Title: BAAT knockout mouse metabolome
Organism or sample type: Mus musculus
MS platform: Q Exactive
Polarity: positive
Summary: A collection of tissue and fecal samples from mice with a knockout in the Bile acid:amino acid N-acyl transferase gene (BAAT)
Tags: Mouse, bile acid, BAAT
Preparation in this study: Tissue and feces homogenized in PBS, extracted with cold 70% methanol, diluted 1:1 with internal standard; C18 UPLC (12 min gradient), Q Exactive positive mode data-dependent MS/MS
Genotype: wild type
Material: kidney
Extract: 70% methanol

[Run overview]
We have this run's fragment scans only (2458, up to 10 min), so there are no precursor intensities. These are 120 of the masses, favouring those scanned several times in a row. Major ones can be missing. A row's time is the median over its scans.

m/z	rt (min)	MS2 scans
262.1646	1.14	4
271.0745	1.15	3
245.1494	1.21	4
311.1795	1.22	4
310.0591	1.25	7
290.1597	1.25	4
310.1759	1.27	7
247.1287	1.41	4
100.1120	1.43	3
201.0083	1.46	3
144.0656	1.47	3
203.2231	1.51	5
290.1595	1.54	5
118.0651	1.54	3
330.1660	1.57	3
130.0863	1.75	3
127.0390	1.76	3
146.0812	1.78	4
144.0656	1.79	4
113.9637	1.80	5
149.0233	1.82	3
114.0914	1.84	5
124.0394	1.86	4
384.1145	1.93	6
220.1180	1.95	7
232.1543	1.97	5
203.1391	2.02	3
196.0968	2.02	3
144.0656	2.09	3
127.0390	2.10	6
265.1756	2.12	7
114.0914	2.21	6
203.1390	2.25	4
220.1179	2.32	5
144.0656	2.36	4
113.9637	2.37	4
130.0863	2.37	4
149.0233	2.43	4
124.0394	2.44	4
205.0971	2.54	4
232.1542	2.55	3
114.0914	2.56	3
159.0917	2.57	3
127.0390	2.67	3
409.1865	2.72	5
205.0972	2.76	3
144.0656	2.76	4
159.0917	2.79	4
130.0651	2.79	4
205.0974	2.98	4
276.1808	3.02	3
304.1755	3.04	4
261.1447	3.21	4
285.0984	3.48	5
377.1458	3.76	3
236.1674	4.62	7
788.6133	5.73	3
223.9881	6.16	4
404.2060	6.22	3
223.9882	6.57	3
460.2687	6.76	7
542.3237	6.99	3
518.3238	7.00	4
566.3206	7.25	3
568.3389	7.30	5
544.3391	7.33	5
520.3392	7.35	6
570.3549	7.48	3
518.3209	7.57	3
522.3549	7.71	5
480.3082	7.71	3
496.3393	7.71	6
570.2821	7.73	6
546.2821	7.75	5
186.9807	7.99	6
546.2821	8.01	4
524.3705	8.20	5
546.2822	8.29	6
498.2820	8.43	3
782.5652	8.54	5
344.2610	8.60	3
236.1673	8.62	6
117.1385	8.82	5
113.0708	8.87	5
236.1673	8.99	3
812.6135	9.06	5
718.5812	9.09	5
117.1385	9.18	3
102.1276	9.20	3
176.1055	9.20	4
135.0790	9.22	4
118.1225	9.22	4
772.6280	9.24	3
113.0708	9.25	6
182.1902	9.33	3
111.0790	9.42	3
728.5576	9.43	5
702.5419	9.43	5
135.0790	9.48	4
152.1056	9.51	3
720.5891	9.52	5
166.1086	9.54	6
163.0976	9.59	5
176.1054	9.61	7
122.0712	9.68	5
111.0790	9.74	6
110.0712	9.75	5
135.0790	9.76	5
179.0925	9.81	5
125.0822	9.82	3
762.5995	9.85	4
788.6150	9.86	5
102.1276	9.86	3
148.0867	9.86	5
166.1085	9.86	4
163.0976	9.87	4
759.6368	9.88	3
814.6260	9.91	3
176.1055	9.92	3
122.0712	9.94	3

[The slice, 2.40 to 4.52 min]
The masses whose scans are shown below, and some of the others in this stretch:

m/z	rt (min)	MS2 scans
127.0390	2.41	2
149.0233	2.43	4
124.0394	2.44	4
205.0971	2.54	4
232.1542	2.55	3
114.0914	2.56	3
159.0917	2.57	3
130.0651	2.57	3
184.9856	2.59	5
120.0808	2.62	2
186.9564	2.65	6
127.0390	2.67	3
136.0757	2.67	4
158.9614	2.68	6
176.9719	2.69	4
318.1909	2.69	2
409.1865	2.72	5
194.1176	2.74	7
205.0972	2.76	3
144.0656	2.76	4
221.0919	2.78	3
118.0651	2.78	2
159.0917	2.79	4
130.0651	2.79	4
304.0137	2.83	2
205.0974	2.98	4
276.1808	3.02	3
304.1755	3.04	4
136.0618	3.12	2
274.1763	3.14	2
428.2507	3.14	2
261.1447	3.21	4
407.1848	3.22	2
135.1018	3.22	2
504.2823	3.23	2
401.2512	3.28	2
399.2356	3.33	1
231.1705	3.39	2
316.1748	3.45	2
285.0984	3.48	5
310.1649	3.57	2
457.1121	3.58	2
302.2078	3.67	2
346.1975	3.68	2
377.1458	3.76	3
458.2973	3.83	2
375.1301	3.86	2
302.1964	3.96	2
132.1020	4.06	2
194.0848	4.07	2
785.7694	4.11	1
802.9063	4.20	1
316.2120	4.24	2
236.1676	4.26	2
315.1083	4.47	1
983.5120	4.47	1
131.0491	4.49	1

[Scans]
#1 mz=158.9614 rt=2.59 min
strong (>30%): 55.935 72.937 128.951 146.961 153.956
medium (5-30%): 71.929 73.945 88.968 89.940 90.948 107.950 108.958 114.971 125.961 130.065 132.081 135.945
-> Reads as salt cluster ion. (p = 0.80)

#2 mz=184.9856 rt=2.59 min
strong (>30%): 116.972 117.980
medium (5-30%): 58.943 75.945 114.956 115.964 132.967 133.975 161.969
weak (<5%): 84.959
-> Reads as inorganic or metal-containing ion. (p = 0.80)

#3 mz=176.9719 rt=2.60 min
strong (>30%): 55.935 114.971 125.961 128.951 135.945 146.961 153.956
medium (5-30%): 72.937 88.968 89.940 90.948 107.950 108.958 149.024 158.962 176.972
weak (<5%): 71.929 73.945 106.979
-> Reads as inorganic or metal-containing ion. (p = 0.80)

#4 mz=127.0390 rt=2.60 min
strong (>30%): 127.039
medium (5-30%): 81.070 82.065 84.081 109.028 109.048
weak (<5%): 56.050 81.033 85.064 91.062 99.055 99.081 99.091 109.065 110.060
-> Mass differences fit H2O to 109.028, CH2O2 to 81.033. Fragments with one fitting formula: 109.028 C6H5O2+, 81.033 C5H5O+.

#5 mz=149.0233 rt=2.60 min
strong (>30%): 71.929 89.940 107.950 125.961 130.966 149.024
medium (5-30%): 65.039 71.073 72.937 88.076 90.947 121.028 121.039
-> Reads as inorganic or metal-containing ion. (p = 0.80)

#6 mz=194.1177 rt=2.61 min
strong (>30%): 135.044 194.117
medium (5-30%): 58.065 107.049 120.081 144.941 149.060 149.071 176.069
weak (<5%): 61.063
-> Tentatively (4-carboxyphenyl)methyl-trimethylazanium, C[N+](C)(C)Cc1ccc(C(=O)O)cc1 (C11H16NO2, [M]+). (p = 0.54).
Fragment ions: 194.117 = C11H16NO2+ (precursor); 149.060 = C9H9O2+; 135.044 = C8H7O2+; 120.081 = C8H10N+; 107.049 = C7H7O+; 58.065 = C3H8N+
Candidates for C11H16NO2 [M]+, with the chance of each: 54% (4-carboxyphenyl)methyl-trimethylazanium, C[N+](C)(C)Cc1ccc(C(=O)O)cc1; 6% (3-carboxyphenyl)methyl-trimethylazanium, C[N+](C)(C)Cc1cccc(C(=O)O)c1; 40% none of these

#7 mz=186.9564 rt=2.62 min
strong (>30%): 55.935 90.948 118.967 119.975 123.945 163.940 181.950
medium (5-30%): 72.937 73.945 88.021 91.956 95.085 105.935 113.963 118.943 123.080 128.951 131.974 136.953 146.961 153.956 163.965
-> Reads as inorganic or metal-containing ion. (p = 0.80)

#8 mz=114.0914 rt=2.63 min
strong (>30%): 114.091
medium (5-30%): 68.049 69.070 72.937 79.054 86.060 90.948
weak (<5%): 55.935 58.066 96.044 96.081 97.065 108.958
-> C6H12NO+; most likely C6H11NO as [M+H]+. No structure assigned. (p = 0.74).
Fragment ions: 114.091 = C6H12NO+ (precursor); 97.065 = C6H9O+; 96.081 = C6H10N+; 86.060 = C4H8NO+; 79.054 = C6H7+; 69.070 = C5H9+; 68.049 = C4H6N+; 58.066 = C3H8N+
Candidates for C6H11NO [M+H]+, with the chance of each: 43% Caprolactam, OC1=NCCCCC1; 3% cyclopentanecarboxamide, NC(=O)C1CCCC1; 3% 2-hydroxyhexanenitrile, CCCCC(O)C#N; 51% none of these

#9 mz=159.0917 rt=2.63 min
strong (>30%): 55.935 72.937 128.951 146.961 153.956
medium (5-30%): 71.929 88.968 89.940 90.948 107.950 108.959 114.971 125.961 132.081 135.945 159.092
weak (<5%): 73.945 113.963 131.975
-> Reads as inorganic or metal-containing ion. (p = 0.80)

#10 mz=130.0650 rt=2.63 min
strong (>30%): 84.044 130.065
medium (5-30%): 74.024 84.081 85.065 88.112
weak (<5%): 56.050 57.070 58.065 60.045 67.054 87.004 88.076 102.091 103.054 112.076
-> Tentative composition C9H8N+. This spectrum alone may not be enough to confirm it.

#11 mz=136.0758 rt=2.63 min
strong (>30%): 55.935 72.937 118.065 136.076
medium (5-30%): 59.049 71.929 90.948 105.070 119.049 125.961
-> Ion formula C8H10NO+; adduct and structure open.

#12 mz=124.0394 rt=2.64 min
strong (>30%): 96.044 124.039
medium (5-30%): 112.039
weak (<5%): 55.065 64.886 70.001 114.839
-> C6H6NO2+; most likely C6H5NO2 as [M+H]+. No structure assigned. A better scan would help confirm this. (p = 0.88).
Fragment ions: 124.039 = C6H6NO2+ (precursor); 96.044 = C5H6NO+
Candidates for C6H5NO2 [M+H]+, with the chance of each: 9% Isonicotinic acid, O=C(O)c1ccncc1; 3% Picolinic acid, O=C(O)c1ccccn1; 88% none of these

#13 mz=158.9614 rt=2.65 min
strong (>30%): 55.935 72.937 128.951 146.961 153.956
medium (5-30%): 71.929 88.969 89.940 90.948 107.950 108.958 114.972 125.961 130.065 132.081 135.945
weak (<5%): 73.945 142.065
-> Reads as salt cluster ion. (p = 0.80)

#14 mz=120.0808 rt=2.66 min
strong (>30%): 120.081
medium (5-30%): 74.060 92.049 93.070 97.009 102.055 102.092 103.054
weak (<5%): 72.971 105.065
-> Ion formula C8H10N+; adduct and structure open. A better scan would help confirm this.

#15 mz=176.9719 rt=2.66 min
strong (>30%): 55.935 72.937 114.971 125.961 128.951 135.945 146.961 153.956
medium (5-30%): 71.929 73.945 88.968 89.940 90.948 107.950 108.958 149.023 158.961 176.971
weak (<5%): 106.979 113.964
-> Reads as inorganic or metal-containing ion. (p = 0.80)

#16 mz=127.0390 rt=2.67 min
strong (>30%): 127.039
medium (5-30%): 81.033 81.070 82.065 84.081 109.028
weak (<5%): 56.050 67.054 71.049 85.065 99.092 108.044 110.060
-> Mass differences fit H2O to 109.028, CH2O2 to 81.033. Fragments with one fitting formula: 109.028 C6H5O2+, 81.033 C5H5O+, 71.049 C4H7O+, 67.054 C5H7+.

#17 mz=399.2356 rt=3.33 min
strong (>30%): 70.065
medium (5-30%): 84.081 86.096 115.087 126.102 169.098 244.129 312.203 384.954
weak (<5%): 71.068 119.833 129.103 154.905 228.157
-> Fragments with one fitting formula: 169.098 C8H13N2O2+, 126.102 C6H12N3+, 115.087 C5H11N2O+, 86.096 C5H12N+, 84.081 C5H10N+, 70.065 C4H8N+.

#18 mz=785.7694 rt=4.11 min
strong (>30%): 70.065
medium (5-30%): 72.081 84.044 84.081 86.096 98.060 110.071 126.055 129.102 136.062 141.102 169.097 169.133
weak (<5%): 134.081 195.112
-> Fragments with one fitting formula: 169.133 C9H17N2O+, 169.097 C8H13N2O2+, 141.102 C7H13N2O+, 136.062 C5H6N5+, 129.102 C6H13N2O+, 126.055 C6H8NO2+, 110.071 C5H8N3+, 98.060 C5H8NO+, 86.096 C5H12N+, 84.081 C5H10N+, 84.044 C4H6NO+, 72.081 C4H10N+, 70.065 C4H8N+.

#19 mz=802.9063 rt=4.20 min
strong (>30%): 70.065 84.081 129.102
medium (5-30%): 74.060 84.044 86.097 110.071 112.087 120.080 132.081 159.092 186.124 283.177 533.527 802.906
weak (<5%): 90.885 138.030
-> Fragments with one fitting formula: 159.092 C10H11N2+, 132.081 C9H10N+, 129.102 C6H13N2O+, 120.080 C8H10N+, 112.087 C5H10N3+, 110.071 C5H8N3+, 86.097 C5H12N+, 84.081 C5H10N+, 84.044 C4H6NO+, 74.060 C3H8NO+, 70.065 C4H8N+.

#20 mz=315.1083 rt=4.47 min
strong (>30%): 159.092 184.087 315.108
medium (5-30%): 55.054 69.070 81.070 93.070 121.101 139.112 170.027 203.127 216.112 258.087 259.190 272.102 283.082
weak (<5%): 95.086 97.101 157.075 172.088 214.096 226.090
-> Tentative composition C15H15N4O4+. (p = 0.60).
Fragment ions: 315.108 = C15H15N4O4+ (precursor); 283.082 = C14H11N4O3+; 258.087 = C13H12N3O3+; 216.112 = C12H14N3O+; 184.087 = C11H10N3+; 172.088 = C10H10N3+; 159.092 = C10H11N2+; 157.075 = C10H9N2+; 95.086 = C7H11+; 93.070 = C7H9+; 81.070 = C6H9+; 69.070 = C5H9+; 55.054 = C4H7+

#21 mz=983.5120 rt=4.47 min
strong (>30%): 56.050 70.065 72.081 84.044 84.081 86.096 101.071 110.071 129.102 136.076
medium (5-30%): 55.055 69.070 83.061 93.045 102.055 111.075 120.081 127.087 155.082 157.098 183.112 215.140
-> Fragments with one fitting formula: 155.082 C7H11N2O2+, 136.076 C8H10NO+, 129.102 C6H13N2O+, 127.087 C6H11N2O+, 120.081 C8H10N+, 110.071 C5H8N3+, 102.055 C4H8NO2+, 101.071 C4H9N2O+, 93.045 C5H5N2+, 86.096 C5H12N+, 84.081 C5H10N+, 84.044 C4H6NO+, 83.061 C4H7N2+, 72.081 C4H10N+, 70.065 C4H8N+, 69.070 C5H9+, 56.050 C3H6N+, 55.055 C4H7+.

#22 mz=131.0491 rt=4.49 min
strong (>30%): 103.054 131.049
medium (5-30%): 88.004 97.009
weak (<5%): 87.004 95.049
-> Tentatively Cinnamic acid, O=C(O)C=Cc1ccccc1 (C9H8O2, [M+H-H2O]+). (p = 0.68).
Fragment ions: 131.049 = C9H7O+ (precursor); 103.054 = C8H7+
Candidates for C9H8O2 [M+H-H2O]+, with the chance of each: 68% Cinnamic acid, O=C(O)C=Cc1ccccc1; 32% none of these

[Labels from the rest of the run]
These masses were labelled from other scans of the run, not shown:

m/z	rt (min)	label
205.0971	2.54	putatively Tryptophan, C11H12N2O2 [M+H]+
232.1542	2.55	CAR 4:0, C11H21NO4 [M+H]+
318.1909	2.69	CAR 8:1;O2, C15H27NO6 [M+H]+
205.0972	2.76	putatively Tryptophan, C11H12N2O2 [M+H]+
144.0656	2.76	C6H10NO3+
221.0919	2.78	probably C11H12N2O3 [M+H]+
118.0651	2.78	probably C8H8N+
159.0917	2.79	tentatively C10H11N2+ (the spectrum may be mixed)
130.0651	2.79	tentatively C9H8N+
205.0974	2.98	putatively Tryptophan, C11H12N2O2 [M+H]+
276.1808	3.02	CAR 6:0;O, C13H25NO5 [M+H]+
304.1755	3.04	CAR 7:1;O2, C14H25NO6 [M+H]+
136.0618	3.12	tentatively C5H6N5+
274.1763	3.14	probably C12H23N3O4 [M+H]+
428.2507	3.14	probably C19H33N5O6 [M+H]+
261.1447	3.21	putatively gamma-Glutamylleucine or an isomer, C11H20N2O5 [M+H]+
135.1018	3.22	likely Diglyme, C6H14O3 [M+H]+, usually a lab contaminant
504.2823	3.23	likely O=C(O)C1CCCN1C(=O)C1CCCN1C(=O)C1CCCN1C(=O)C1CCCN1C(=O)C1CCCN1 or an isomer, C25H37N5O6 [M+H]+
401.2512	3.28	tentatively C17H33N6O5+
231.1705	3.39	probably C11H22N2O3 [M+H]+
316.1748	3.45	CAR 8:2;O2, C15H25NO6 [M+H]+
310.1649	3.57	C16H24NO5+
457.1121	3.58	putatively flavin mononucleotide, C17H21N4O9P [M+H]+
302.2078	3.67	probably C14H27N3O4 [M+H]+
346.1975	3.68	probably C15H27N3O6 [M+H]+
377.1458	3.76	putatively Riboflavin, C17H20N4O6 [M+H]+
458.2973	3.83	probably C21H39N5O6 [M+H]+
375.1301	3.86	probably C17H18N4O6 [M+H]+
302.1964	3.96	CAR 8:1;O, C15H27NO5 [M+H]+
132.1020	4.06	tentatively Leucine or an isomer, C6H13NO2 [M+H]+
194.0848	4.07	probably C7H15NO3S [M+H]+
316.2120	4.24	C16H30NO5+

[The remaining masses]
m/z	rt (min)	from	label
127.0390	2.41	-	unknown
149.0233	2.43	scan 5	probably an inorganic or metal-containing ion
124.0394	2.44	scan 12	probably C6H5NO2 [M+H]+
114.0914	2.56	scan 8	probably C6H11NO [M+H]+
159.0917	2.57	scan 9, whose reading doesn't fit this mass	unknown
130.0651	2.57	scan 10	tentatively C9H8N+
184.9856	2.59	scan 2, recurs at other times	probably an inorganic or metal-containing ion (perhaps background, or a peak's tail)
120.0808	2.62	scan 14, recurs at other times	probably C8H10N+ (perhaps background, or a peak's tail)
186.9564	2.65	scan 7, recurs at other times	probably an inorganic or metal-containing ion (perhaps background, or a peak's tail)
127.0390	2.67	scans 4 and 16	unknown
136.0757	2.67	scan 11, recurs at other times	probably C8H10NO+ (perhaps background, or a peak's tail)
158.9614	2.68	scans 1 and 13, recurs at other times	probably a salt cluster ion (perhaps background, or a peak's tail)
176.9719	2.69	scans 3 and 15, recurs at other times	probably an inorganic or metal-containing ion (perhaps background, or a peak's tail)
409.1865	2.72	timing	probably [2M+H]+ of the molecule that gives 205.0972 (putatively Tryptophan)
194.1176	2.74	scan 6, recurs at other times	tentatively (4-carboxyphenyl)methyl-trimethylazanium, C11H16NO2 [M]+, usually a lab contaminant (perhaps background, or a peak's tail)
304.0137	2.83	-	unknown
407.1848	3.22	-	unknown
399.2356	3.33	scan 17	unknown
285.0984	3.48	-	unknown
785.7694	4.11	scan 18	unknown
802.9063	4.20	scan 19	unknown
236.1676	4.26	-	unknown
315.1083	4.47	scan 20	tentatively C15H15N4O4+
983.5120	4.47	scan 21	unknown
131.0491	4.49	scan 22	tentatively Cinnamic acid, C9H8O2 [M+H-H2O]+

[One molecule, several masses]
- At 2.76 min, 2 masses probably come from one molecule, putatively Tryptophan (C11H12N2O2): 205.0972 [M+H]+ and 409.1865 [2M+H]+.